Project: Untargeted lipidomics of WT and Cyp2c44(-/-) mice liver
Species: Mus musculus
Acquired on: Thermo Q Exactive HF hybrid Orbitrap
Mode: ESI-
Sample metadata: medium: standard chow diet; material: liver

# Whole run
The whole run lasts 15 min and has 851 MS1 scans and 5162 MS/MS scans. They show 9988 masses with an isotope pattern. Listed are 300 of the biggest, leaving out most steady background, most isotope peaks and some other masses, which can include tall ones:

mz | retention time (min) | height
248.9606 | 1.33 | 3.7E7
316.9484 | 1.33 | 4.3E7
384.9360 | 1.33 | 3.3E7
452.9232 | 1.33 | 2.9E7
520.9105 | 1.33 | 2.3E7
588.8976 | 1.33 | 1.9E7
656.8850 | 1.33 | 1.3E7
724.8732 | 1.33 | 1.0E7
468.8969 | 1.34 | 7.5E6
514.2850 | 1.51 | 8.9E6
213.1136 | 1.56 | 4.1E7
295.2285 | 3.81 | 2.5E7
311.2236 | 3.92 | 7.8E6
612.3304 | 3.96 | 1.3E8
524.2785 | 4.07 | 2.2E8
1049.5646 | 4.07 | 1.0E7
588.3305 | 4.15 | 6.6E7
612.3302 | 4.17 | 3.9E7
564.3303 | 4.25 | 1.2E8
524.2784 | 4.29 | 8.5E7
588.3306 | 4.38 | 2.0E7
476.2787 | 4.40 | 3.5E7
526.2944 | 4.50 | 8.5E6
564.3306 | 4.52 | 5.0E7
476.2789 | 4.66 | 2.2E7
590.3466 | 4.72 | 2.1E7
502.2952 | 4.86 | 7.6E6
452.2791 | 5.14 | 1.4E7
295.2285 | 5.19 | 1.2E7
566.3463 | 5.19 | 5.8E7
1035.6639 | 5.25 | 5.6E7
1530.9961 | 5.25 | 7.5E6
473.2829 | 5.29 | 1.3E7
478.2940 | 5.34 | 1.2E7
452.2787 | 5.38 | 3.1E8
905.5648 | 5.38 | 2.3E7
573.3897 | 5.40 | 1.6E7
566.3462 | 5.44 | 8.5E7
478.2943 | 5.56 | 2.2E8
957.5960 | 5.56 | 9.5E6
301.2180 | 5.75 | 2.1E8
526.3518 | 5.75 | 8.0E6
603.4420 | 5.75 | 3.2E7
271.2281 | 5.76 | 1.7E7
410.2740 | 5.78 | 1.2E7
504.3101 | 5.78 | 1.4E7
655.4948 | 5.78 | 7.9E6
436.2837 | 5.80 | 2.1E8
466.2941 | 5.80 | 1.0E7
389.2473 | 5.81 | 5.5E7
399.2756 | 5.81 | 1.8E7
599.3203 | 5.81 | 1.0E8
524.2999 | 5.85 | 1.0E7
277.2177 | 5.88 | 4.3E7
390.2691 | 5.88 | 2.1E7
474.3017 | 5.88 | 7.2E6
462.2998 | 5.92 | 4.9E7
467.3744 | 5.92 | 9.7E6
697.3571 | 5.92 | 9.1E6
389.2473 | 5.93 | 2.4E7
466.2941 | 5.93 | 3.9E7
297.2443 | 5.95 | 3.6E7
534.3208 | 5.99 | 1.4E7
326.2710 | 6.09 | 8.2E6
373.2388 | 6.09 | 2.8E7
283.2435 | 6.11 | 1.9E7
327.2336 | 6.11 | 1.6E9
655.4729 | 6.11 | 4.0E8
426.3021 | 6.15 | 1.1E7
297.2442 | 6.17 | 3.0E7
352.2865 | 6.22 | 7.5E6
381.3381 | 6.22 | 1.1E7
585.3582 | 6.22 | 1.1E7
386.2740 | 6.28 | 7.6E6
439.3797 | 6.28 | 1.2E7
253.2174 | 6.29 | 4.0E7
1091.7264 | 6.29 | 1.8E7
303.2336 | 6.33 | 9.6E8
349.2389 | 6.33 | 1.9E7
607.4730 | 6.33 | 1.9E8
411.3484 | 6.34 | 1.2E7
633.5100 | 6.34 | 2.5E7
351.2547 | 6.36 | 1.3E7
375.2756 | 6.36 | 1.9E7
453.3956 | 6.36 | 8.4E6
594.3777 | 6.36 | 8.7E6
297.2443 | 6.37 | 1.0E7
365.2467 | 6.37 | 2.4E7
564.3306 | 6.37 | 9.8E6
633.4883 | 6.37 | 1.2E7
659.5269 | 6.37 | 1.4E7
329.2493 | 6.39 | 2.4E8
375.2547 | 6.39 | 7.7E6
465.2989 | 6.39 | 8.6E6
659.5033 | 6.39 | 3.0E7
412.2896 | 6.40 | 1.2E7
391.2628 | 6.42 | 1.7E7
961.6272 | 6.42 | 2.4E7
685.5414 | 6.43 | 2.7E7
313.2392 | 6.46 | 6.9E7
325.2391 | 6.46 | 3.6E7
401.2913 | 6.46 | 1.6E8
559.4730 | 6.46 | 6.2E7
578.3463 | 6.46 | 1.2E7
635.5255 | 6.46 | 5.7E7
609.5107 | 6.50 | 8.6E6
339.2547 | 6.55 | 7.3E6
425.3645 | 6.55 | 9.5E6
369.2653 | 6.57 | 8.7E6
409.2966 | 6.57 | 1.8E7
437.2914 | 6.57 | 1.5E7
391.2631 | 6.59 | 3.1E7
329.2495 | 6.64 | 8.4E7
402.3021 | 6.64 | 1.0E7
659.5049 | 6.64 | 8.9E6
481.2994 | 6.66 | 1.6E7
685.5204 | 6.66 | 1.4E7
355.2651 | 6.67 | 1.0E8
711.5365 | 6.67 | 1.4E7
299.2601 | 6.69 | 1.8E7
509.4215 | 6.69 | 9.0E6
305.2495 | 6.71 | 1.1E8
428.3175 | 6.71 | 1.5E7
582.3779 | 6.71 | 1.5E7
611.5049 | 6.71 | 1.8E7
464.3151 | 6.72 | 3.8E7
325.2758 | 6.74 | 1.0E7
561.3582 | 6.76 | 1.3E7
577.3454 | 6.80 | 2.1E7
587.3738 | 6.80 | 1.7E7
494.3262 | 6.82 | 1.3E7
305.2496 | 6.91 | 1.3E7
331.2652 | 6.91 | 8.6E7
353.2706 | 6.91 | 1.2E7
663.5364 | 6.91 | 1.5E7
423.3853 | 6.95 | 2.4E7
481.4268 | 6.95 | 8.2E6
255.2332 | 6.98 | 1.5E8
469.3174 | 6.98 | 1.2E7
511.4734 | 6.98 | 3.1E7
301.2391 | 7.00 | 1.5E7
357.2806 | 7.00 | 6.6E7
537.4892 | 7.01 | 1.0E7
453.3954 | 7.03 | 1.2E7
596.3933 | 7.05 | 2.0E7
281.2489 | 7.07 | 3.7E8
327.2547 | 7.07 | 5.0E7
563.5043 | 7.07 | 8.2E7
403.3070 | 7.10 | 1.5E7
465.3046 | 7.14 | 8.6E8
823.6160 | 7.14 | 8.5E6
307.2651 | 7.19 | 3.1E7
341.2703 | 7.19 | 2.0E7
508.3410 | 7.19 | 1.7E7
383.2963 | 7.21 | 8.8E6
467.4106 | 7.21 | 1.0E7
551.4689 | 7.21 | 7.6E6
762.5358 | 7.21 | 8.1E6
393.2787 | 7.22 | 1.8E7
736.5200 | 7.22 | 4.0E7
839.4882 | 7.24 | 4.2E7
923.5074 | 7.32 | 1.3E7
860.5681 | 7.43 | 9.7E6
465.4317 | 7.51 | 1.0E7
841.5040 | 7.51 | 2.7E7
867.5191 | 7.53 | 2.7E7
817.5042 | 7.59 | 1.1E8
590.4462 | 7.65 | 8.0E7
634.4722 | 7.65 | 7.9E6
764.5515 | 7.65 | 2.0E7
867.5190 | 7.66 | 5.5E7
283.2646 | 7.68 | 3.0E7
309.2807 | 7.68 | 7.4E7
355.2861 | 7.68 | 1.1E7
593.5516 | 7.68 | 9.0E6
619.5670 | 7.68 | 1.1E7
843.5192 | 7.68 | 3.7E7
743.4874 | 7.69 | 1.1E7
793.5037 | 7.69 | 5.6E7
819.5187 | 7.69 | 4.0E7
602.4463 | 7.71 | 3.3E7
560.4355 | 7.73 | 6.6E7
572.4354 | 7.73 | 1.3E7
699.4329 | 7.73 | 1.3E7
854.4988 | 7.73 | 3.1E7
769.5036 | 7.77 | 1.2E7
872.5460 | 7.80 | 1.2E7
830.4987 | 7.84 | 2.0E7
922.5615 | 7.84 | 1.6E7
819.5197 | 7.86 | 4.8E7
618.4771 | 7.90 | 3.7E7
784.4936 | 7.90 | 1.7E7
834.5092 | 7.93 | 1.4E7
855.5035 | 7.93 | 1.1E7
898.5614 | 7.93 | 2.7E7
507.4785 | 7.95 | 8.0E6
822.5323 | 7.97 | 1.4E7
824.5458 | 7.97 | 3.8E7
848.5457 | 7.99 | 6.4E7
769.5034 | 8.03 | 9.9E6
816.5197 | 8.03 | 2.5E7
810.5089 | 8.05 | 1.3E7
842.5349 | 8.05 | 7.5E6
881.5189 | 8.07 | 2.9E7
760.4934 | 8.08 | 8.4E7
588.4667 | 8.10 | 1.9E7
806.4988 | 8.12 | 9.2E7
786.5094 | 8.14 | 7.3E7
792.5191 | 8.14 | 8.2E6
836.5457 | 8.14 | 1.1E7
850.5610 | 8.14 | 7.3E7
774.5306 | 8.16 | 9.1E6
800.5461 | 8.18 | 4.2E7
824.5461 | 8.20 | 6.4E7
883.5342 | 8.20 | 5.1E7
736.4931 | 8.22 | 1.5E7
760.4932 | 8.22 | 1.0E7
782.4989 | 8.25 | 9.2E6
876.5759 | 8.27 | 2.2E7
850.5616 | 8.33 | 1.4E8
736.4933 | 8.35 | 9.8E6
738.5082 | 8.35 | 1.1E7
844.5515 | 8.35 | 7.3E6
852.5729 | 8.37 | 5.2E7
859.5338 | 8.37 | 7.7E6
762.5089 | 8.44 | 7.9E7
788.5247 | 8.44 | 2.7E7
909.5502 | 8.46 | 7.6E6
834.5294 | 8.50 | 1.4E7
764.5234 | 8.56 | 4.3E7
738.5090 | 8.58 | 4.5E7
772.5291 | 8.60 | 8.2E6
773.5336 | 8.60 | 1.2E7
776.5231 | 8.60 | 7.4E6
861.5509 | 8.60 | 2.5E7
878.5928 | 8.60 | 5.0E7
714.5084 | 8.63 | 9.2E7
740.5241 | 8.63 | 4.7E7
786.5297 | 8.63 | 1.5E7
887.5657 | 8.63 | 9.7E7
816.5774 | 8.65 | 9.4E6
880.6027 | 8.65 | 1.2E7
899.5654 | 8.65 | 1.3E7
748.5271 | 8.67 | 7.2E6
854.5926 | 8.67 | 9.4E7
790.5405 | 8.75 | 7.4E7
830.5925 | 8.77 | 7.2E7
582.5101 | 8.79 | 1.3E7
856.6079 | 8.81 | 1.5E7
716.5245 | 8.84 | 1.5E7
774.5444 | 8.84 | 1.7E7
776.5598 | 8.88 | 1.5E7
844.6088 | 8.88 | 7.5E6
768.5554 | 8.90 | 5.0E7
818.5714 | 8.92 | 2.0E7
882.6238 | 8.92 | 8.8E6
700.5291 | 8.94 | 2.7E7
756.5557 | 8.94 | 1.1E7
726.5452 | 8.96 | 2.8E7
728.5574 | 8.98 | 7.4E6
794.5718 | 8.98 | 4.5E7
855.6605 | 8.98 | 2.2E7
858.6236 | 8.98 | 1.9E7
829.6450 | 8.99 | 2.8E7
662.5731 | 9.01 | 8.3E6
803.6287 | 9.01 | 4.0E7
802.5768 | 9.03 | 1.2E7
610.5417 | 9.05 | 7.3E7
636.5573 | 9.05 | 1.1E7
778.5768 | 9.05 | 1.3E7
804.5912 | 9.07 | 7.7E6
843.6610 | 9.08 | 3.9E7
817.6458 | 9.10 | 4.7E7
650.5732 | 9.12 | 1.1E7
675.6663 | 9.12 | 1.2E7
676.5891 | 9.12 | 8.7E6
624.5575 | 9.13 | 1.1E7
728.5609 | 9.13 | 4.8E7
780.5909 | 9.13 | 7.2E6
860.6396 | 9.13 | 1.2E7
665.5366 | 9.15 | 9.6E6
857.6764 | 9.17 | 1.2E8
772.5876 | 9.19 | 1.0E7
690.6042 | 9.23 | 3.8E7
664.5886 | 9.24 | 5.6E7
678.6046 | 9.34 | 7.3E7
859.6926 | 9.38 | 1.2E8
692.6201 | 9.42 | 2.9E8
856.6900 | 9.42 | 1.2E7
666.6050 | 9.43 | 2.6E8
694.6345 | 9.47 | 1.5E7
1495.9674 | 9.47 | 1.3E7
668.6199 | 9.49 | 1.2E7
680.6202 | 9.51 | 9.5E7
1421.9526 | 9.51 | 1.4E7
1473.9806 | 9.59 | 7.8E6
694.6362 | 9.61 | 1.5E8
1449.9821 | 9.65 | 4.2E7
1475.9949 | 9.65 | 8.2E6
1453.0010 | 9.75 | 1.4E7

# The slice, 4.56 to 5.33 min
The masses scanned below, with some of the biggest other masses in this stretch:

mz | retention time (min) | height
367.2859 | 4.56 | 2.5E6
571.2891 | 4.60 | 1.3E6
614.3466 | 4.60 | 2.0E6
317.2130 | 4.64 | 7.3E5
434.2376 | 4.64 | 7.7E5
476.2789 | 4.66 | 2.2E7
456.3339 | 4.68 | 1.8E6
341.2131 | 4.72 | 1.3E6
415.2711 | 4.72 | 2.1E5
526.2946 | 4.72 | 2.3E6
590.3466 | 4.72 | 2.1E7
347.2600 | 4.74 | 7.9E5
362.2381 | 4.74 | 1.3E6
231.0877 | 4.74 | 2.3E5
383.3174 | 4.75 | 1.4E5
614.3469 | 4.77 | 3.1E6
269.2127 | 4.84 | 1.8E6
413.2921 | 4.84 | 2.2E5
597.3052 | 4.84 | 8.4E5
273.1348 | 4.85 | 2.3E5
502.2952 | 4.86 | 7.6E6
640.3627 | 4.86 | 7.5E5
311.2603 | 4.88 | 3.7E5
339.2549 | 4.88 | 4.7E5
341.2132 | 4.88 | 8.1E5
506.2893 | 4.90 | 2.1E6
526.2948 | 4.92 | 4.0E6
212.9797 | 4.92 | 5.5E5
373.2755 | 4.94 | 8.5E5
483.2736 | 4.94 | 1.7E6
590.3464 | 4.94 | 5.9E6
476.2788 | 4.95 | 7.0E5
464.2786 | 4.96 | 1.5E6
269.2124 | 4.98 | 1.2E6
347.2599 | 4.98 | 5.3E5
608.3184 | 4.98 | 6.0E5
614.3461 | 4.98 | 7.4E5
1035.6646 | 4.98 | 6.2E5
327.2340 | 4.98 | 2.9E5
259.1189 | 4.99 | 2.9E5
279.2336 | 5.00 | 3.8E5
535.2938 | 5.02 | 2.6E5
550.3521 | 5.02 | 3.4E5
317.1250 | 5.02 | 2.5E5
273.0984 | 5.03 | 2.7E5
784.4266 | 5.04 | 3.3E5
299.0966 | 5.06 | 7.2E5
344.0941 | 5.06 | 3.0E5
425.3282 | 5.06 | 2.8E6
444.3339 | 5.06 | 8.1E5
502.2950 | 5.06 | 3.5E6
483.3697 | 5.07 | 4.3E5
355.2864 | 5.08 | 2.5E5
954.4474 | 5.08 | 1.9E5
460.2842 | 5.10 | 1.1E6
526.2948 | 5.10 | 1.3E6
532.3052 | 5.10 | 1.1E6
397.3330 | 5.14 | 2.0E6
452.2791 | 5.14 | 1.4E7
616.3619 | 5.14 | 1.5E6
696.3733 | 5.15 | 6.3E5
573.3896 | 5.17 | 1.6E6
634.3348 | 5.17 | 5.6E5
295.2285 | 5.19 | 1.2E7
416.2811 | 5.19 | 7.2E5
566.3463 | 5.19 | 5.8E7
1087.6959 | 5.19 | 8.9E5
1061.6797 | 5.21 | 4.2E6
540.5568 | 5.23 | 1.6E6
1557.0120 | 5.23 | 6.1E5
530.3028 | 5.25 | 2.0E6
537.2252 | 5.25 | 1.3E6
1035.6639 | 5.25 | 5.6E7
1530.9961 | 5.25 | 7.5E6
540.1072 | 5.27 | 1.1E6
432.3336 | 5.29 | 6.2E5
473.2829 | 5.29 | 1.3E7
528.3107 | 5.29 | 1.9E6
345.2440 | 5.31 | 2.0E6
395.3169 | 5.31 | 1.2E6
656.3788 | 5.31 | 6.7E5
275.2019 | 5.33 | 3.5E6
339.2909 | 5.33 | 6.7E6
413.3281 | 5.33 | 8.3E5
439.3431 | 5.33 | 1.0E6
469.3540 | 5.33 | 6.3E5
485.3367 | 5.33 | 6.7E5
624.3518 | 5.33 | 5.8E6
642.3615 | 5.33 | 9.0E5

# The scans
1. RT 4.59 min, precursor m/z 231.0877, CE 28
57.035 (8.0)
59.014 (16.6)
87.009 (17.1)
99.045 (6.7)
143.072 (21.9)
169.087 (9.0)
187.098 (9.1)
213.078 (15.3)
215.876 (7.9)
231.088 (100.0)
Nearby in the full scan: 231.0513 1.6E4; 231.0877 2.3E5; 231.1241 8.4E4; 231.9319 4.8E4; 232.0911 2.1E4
The ion is C10H15O6-. Confidence 1.00.
Peak formulas, by exact mass: 57.035 C3H5O-; 59.014 C2H3O2-; 87.009 C3H3O3-; 99.045 C5H7O2-; 143.072 C7H11O3- (loss of C3H4O3); 169.087 C9H13O3- (loss of CH2O3); 187.098 C9H15O4- (loss of CO2); 213.078 C10H13O5- (loss of H2O); 231.088 precursor

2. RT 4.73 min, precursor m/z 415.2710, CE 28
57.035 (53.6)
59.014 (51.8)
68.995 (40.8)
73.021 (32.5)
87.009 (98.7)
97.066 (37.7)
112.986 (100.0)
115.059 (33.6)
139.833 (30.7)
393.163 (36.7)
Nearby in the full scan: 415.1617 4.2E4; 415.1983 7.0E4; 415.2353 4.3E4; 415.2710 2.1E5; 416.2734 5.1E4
Tentative composition C22H39O7-.

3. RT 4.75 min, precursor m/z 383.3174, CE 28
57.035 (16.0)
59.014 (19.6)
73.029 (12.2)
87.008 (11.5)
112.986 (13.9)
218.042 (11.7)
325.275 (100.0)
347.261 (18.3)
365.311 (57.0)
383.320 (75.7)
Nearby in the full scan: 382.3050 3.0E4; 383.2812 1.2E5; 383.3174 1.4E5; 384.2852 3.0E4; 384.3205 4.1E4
Small ions: 87.008 C3H3O3-, 59.014 C2H3O2-, 57.035 C3H5O-. No formula scored well. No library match. The spectrum may be mixed.

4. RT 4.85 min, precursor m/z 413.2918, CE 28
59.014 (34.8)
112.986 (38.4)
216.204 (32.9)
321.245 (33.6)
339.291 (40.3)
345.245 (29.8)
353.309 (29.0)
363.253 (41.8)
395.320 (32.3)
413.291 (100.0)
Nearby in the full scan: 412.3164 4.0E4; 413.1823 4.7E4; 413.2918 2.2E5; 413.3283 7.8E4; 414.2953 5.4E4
Tentative composition C23H41O6-. Confidence 0.79.
Peak formulas, by exact mass: 59.014 C2H3O2-; 321.245 C20H33O3- (loss of C3H8O3); 339.291 C21H39O3- (loss of C2H2O3); 345.245 C22H33O3-; 363.253 C22H35O4-; 413.291 precursor

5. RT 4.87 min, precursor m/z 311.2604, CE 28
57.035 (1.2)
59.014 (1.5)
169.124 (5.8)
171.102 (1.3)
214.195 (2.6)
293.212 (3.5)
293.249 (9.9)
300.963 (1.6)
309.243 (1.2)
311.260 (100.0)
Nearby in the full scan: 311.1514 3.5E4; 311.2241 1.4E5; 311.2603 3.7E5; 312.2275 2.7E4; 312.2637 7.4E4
C19H35O3-; most likely C19H36O3 as [M-H]-. No structure assigned. Confidence 0.82.
Peak formulas, by exact mass: 57.035 C3H5O-; 59.014 C2H3O2-; 169.124 C10H17O2-; 171.102 C9H15O3-; 293.249 C19H33O2- (loss of H2O); 311.260 precursor

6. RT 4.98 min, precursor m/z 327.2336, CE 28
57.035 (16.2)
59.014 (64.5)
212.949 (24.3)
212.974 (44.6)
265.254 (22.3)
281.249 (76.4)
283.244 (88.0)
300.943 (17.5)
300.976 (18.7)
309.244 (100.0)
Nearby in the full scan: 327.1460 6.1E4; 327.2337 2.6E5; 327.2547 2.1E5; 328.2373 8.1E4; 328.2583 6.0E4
Tentative composition C22H31O2-. The spectrum may be mixed.

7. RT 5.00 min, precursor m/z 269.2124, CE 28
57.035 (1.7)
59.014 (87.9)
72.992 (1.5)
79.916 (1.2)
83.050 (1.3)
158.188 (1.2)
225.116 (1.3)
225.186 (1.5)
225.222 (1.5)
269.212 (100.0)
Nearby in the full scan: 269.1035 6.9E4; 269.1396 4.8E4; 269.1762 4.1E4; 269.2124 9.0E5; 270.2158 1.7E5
The ion is C16H29O3-. Confidence 0.99.
Peak formulas, by exact mass: 59.014 C2H3O2-; 269.212 precursor

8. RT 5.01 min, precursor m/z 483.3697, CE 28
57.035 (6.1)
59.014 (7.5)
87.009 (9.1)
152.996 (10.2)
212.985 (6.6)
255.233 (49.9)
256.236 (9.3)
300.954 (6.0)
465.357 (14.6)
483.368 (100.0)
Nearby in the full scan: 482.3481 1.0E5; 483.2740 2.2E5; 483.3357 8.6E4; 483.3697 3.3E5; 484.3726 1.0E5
The ion is C28H51O6-. Confidence 0.98.
Peak formulas, by exact mass: 57.035 C3H5O-; 59.014 C2H3O2-; 87.009 C3H3O3-; 255.233 C16H31O2-; 483.368 precursor

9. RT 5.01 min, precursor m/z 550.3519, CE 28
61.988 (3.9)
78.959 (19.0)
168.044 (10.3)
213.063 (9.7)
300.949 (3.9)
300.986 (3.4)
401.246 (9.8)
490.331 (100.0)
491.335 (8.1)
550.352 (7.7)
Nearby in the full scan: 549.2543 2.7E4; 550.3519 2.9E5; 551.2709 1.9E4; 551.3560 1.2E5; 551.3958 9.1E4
Tentatively the lipid LPC O-18:2 (C26H52NO6P, [M+HCOO]-). Confidence 0.68.
Peak formulas, by exact mass: 78.959 O3P-; 168.044 C4H11NO4P-; 401.246 C21H38O5P-; 490.331 C25H49NO6P- (loss of C2H4O2); 550.352 precursor

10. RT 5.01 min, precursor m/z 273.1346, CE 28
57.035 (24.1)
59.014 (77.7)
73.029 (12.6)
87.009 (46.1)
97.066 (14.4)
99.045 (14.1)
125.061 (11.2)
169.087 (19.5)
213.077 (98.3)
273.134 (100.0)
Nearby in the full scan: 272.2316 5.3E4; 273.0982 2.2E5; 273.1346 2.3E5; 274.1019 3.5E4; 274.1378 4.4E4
The ion is C13H21O6-. Confidence 1.00.
Peak formulas, by exact mass: 57.035 C3H5O-; 59.014 C2H3O2-; 73.029 C3H5O2-; 87.009 C3H3O3-; 97.066 C6H9O-; 99.045 C5H7O2-; 125.061 C7H9O2-; 169.087 C9H13O3-; 213.077 C10H13O5- (loss of C3H8O); 273.134 precursor

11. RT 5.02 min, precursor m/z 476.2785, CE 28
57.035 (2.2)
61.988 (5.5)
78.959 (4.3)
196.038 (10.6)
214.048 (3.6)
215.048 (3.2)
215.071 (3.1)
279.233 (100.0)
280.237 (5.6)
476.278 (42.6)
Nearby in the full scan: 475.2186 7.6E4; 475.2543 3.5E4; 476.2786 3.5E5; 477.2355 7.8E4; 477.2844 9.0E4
lysophosphatidylethanolamine; LPE 18:2; C23H44NO7P; [M-H]-.
Peak formulas, by exact mass: 78.959 O3P-; 196.038 C5H11NO5P-; 279.233 C18H31O2-; 476.278 precursor

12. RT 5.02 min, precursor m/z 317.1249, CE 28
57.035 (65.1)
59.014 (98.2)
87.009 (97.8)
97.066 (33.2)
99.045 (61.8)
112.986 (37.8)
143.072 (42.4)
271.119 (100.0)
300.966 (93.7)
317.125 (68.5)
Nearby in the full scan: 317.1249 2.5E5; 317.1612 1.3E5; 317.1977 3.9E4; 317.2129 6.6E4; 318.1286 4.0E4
The ion is C14H21O8-. Confidence 0.94.
Peak formulas, by exact mass: 57.035 C3H5O-; 59.014 C2H3O2-; 87.009 C3H3O3-; 97.066 C6H9O-; 99.045 C5H7O2-; 143.072 C7H11O3-; 271.119 C13H19O6- (loss of CH2O2); 317.125 precursor

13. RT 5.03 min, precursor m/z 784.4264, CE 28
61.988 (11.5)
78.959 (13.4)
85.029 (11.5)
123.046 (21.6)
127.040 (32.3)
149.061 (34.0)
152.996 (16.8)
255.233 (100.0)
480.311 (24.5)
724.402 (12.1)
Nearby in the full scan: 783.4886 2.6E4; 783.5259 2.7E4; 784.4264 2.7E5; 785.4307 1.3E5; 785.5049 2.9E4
Small ions: 127.040 C6H7O3-, 123.046 C7H7O2-, 85.029 C4H5O2-. No formula scored well. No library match.

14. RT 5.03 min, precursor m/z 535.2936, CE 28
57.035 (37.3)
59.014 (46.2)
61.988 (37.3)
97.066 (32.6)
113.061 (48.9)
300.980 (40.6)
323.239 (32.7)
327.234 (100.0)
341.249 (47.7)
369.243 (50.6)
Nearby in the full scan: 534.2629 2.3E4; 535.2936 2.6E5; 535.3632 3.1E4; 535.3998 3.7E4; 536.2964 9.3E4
Small ions: 113.061 C6H9O2-, 97.066 C6H9O-, 59.014 C2H3O2-, 57.035 C3H5O-. Formula candidates: C30H39N4O5-, score 0.29. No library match.

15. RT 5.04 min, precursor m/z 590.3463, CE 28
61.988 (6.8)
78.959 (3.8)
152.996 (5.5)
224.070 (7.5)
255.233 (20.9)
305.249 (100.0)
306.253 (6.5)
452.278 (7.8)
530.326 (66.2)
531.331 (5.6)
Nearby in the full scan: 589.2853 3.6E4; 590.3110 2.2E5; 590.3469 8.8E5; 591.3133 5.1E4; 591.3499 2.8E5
LPC 20:3, C28H52NO7P, [M+HCOO]-; lysophosphatidylcholine by its class-specific fragments.
Peak formulas, by exact mass: 152.996 C3H6O5P-; 224.070 C7H15NO5P-; 255.233 C16H31O2-; 305.249 C20H33O2-; 452.278 C21H43NO7P-; 530.326 C27H49NO7P- (loss of C2H4O2)

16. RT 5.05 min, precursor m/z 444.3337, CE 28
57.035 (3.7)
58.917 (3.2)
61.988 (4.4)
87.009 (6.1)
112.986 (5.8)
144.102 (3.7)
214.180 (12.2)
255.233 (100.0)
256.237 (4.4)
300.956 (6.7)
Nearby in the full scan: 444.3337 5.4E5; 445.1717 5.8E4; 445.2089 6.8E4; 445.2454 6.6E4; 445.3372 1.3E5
C24H46NO6-; most likely C23H45NO4 as [M+HCOO]-. No structure assigned. Confidence 0.81.
Peak formulas, by exact mass: 87.009 C3H3O3-; 255.233 C16H31O2-

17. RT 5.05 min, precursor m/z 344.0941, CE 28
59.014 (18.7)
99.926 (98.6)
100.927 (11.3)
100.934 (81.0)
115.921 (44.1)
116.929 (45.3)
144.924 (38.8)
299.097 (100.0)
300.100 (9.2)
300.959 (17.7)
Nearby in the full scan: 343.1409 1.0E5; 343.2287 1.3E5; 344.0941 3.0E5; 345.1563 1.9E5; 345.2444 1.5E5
Small ions: 59.014 C2H3O2-. No formula scored well. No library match.

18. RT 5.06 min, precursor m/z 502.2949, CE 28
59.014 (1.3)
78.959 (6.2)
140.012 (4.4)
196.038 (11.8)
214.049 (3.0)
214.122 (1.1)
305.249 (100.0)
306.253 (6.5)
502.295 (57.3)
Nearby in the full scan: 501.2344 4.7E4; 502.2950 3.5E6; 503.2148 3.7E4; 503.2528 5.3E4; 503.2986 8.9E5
[M-H]- of LPE 20:3, C25H46NO7P (rule-based lipid annotation).
Peak formulas, by exact mass: 78.959 O3P-; 140.012 C2H7NO4P-; 196.038 C5H11NO5P-; 305.249 C20H33O2-; 502.295 precursor

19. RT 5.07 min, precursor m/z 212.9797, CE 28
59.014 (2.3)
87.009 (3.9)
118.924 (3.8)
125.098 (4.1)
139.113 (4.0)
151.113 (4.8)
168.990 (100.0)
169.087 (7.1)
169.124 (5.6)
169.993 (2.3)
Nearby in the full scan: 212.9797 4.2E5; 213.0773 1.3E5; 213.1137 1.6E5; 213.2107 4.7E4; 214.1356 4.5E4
Likely PFBA, O=C(O)C(F)(F)C(F)(F)C(F)(F)F or a close isomer (C4HF7O2, [M-H]-). Confidence 0.84. The spectrum may be mixed.
Chance of each structure for C4HF7O2 [M-H]-: 48% PFBA, O=C(O)C(F)(F)C(F)(F)C(F)(F)F; 52% none of these
Peak formulas, by exact mass: 168.990 C3F7- (loss of CO2)

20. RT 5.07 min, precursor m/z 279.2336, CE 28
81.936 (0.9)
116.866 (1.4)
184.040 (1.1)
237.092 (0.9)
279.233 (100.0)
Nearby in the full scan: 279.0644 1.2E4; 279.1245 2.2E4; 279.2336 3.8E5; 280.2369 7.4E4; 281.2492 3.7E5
Tentative composition C18H31O2-. May be an in-source fragment.

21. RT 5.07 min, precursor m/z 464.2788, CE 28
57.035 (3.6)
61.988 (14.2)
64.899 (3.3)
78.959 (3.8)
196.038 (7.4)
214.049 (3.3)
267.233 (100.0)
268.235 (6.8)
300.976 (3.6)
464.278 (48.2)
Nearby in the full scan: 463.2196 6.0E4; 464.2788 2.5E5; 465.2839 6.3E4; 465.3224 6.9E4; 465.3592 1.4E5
Lipid: LPE 17:1 (C22H44NO7P, [M-H]-). Double-bond position and branching are not determined.
Peak formulas, by exact mass: 196.038 C5H11NO5P-; 267.233 C17H31O2-; 464.278 precursor

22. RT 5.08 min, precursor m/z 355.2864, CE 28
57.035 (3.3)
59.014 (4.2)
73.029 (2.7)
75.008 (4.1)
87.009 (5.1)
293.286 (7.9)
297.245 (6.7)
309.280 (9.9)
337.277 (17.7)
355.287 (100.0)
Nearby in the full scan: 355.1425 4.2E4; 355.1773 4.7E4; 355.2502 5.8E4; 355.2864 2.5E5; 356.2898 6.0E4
The ion is C21H39O4-. Confidence 0.99. Class: Fatty Acyls.
Peak formulas, by exact mass: 57.035 C3H5O-; 59.014 C2H3O2-; 73.029 C3H5O2-; 75.008 C2H3O3-; 87.009 C3H3O3-; 293.286 C20H37O- (loss of CH2O3); 297.245 C18H33O3- (loss of C3H6O); 309.280 C20H37O2- (loss of CH2O2); 355.287 precursor

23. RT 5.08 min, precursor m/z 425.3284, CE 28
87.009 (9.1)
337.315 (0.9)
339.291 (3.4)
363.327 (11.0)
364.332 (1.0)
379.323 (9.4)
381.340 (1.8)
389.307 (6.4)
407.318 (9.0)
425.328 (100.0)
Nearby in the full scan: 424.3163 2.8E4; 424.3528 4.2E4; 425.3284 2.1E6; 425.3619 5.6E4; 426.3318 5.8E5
The ion is C25H45O5-. Confidence 0.99.
Peak formulas, by exact mass: 87.009 C3H3O3-; 339.291 C21H39O3- (loss of C4H6O2); 363.327 C24H43O2- (loss of CH2O3); 379.323 C24H43O3- (loss of CH2O2); 389.307 C25H41O3- (loss of 2 H2O); 407.318 C25H43O4- (loss of H2O); 425.328 precursor

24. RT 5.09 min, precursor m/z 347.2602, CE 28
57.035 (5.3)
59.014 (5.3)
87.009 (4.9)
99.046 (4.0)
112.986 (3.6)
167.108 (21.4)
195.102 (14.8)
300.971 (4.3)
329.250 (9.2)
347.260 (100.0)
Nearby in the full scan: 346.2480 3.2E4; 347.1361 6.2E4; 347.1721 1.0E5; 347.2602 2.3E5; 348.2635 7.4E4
C22H35O3-; most likely C22H36O3 as [M-H]-. No structure assigned. Confidence 0.90.
Peak formulas, by exact mass: 57.035 C3H5O-; 59.014 C2H3O2-; 87.009 C3H3O3-; 99.046 C5H7O2-; 167.108 C10H15O2-; 195.102 C11H15O3-; 329.250 C22H33O2- (loss of H2O); 347.260 precursor

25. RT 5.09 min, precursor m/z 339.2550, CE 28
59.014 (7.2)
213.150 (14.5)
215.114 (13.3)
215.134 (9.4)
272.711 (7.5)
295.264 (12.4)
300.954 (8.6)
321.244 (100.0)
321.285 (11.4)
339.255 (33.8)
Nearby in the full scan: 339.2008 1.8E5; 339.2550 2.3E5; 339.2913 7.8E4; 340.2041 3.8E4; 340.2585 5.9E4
The ion is C20H35O4-. Confidence 0.99.
Peak formulas, by exact mass: 59.014 C2H3O2-; 213.150 C12H21O3-; 295.264 C19H35O2- (loss of CO2); 321.244 C20H33O3- (loss of H2O); 339.255 precursor

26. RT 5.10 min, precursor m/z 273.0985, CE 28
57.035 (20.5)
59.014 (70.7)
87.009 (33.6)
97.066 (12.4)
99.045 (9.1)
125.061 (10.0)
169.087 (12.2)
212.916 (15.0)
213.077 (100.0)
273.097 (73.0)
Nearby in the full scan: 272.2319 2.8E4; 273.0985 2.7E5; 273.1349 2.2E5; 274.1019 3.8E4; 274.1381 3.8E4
The ion is C12H17O7-. Confidence 0.99.
Peak formulas, by exact mass: 57.035 C3H5O-; 59.014 C2H3O2-; 87.009 C3H3O3-; 97.066 C6H9O-; 99.045 C5H7O2-; 125.061 C7H9O2-; 169.087 C9H13O3-; 213.077 C10H13O5- (loss of C2H4O2); 273.097 precursor

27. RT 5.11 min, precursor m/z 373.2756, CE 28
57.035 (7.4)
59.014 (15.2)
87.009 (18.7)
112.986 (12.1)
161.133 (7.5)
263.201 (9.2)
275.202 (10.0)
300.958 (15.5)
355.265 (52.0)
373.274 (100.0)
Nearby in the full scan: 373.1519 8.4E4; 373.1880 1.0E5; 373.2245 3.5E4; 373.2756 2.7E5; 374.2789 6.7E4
Tentative composition C24H37O3-. This scan alone may not settle the call. Confidence 0.90. The spectrum may be mixed.
Peak formulas, by exact mass: 57.035 C3H5O-; 59.014 C2H3O2-; 87.009 C3H3O3-; 161.133 C12H17-; 263.201 C17H27O2-; 275.202 C18H27O2- (loss of C6H10O); 355.265 C24H35O2- (loss of H2O); 373.274 precursor

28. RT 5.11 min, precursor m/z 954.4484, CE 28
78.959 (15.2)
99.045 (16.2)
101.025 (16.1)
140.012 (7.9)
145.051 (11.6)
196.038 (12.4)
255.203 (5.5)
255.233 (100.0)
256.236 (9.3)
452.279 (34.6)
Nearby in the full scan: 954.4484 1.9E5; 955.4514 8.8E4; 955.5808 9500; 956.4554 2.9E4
Small ions: 145.051 C6H9O4-, 101.025 C4H5O3-, 99.045 C5H7O2-. No formula scored well. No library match.

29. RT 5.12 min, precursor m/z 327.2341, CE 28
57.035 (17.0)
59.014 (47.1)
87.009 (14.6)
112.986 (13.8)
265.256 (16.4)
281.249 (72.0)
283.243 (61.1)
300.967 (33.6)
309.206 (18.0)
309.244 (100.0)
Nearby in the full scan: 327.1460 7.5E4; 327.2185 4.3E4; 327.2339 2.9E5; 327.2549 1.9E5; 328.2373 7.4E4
Tentative composition C22H31O2-. The spectrum may be mixed.

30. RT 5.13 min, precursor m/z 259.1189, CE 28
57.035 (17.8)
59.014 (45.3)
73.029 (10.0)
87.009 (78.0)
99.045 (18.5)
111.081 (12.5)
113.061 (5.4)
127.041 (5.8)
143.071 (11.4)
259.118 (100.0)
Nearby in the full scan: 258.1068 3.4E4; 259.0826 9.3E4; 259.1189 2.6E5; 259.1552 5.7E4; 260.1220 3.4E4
The ion is C12H19O6-. Confidence 1.00.
Peak formulas, by exact mass: 57.035 C3H5O-; 59.014 C2H3O2-; 73.029 C3H5O2-; 87.009 C3H3O3-; 99.045 C5H7O2-; 111.081 C7H11O-; 113.061 C6H9O2-; 127.041 C6H7O3-; 143.071 C7H11O3-; 259.118 precursor

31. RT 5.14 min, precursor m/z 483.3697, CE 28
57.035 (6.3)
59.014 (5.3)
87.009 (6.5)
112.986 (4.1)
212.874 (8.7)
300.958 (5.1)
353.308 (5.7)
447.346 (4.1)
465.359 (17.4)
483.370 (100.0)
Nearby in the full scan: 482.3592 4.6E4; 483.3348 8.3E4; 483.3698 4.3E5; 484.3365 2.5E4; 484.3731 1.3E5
The ion is C28H51O6-. Confidence 0.99.
Peak formulas, by exact mass: 57.035 C3H5O-; 59.014 C2H3O2-; 87.009 C3H3O3-; 353.308 C22H41O3-; 465.359 C28H49O5- (loss of H2O); 483.370 precursor

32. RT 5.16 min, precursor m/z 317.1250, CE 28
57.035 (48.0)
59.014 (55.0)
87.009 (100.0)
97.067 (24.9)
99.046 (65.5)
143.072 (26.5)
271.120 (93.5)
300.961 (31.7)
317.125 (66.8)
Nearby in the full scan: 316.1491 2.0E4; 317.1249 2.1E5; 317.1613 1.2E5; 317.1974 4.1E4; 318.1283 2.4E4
The ion is C14H21O8-. Confidence 0.94.
Peak formulas, by exact mass: 57.035 C3H5O-; 59.014 C2H3O2-; 87.009 C3H3O3-; 97.067 C6H9O-; 99.046 C5H7O2-; 143.072 C7H11O3-; 271.120 C13H19O6- (loss of CH2O2); 317.125 precursor

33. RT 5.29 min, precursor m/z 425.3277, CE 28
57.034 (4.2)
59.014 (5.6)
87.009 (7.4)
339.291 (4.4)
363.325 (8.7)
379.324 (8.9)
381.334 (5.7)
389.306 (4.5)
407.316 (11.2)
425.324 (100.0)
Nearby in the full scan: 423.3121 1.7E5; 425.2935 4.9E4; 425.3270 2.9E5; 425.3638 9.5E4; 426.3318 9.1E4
Mass differences fit H2O to 407.316, 2 H2O to 389.306. Small ions: 87.009 C3H3O3-, 59.014 C2H3O2-, 57.034 C3H5O-. No formula scored well. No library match.

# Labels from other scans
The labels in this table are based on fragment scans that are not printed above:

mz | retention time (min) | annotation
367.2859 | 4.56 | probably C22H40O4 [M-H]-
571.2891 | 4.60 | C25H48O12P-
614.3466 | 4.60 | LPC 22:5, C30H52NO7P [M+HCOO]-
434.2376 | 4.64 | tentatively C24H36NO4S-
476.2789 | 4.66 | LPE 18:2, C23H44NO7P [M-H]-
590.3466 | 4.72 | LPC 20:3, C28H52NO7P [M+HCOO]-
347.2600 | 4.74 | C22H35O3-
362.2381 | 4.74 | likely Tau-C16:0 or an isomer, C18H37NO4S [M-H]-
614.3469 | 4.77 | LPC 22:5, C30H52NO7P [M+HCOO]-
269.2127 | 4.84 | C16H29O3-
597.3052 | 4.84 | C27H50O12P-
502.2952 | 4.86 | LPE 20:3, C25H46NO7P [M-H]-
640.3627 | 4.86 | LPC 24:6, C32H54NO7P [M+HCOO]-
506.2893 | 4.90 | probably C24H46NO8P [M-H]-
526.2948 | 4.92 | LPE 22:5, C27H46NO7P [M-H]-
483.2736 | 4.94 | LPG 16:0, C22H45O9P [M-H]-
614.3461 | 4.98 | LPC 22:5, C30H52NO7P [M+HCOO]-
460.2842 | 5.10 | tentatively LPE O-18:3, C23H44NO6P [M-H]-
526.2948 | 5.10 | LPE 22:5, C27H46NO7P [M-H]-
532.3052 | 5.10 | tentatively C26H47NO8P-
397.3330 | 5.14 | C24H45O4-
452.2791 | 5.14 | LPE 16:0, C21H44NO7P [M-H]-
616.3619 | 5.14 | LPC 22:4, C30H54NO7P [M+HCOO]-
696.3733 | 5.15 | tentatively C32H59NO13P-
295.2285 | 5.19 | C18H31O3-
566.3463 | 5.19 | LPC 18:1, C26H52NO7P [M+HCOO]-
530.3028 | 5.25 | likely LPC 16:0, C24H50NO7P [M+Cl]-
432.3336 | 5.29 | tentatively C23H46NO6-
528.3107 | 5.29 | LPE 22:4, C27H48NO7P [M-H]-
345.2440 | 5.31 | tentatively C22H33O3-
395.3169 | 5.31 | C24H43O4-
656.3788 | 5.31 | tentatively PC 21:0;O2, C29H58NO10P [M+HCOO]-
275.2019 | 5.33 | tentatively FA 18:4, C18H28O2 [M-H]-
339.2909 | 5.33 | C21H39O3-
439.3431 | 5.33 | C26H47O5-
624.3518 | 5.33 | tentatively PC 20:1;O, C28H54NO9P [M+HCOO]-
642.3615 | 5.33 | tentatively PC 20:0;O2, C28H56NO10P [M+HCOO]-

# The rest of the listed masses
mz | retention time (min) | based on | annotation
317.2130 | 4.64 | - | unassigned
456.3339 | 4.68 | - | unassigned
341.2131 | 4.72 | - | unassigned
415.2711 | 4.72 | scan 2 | tentatively C22H39O7-
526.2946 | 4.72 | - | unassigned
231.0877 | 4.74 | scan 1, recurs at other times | C10H15O6- (perhaps background, or a peak's tail)
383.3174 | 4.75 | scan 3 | unassigned
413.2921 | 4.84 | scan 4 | tentatively C23H41O6-
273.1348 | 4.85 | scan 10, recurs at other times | C13H21O6- (perhaps background, or a peak's tail)
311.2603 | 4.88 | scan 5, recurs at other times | probably C19H36O3 [M-H]- (perhaps background, or a peak's tail)
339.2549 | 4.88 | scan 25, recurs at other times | C20H35O4- (perhaps background, or a peak's tail)
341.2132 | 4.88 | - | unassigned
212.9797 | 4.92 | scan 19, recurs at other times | likely PFBA or an isomer, C4HF7O2 [M-H]- (the spectrum may be mixed), usually a lab contaminant (perhaps background, or a peak's tail)
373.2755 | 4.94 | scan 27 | tentatively C24H37O3- (the spectrum may be mixed)
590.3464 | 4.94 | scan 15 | LPC 20:3, C28H52NO7P [M+HCOO]-
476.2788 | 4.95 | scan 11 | LPE 18:2, C23H44NO7P [M-H]-
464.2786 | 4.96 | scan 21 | LPE 17:1, C22H44NO7P [M-H]-
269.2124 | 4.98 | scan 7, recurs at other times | C16H29O3- (perhaps background, or a peak's tail)
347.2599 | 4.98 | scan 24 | probably C22H36O3 [M-H]-
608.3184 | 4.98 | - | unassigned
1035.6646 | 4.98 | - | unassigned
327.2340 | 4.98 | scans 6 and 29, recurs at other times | tentatively C22H31O2- (the spectrum may be mixed) (perhaps background, or a peak's tail)
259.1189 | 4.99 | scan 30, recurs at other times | C12H19O6- (perhaps background, or a peak's tail)
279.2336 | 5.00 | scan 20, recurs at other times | tentatively C18H31O2- (perhaps background, or a peak's tail)
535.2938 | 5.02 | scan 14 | unassigned
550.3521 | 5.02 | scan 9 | tentatively LPC O-18:2, C26H52NO6P [M+HCOO]-
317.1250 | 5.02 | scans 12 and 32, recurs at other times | C14H21O8- (perhaps background, or a peak's tail)
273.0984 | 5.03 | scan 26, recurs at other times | C12H17O7- (perhaps background, or a peak's tail)
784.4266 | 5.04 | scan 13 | unassigned
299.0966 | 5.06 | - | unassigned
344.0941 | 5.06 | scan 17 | unassigned
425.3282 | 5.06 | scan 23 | C25H45O5-
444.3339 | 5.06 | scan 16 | probably C23H45NO4 [M+HCOO]-
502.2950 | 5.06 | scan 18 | LPE 20:3, C25H46NO7P [M-H]-
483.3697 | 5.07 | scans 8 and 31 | C28H51O6-
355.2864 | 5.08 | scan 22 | C21H39O4-
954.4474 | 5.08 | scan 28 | unassigned
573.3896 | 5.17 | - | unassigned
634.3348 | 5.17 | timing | probably [M+HCOO+HCOONa]- of the molecule that gives 566.3463 (LPC 18:1)
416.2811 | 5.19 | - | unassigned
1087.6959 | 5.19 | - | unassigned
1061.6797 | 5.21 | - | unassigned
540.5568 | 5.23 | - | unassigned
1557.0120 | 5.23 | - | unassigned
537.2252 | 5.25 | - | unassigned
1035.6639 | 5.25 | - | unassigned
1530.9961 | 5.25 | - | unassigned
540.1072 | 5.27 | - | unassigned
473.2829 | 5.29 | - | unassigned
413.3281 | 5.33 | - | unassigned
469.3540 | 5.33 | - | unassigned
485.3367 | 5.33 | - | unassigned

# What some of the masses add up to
- At 5.19 min, 2 masses probably come from one molecule, LPC 18:1 (C26H52NO7P): 566.3463 [M+HCOO]- and 634.3348 [M+HCOO+HCOONa]-.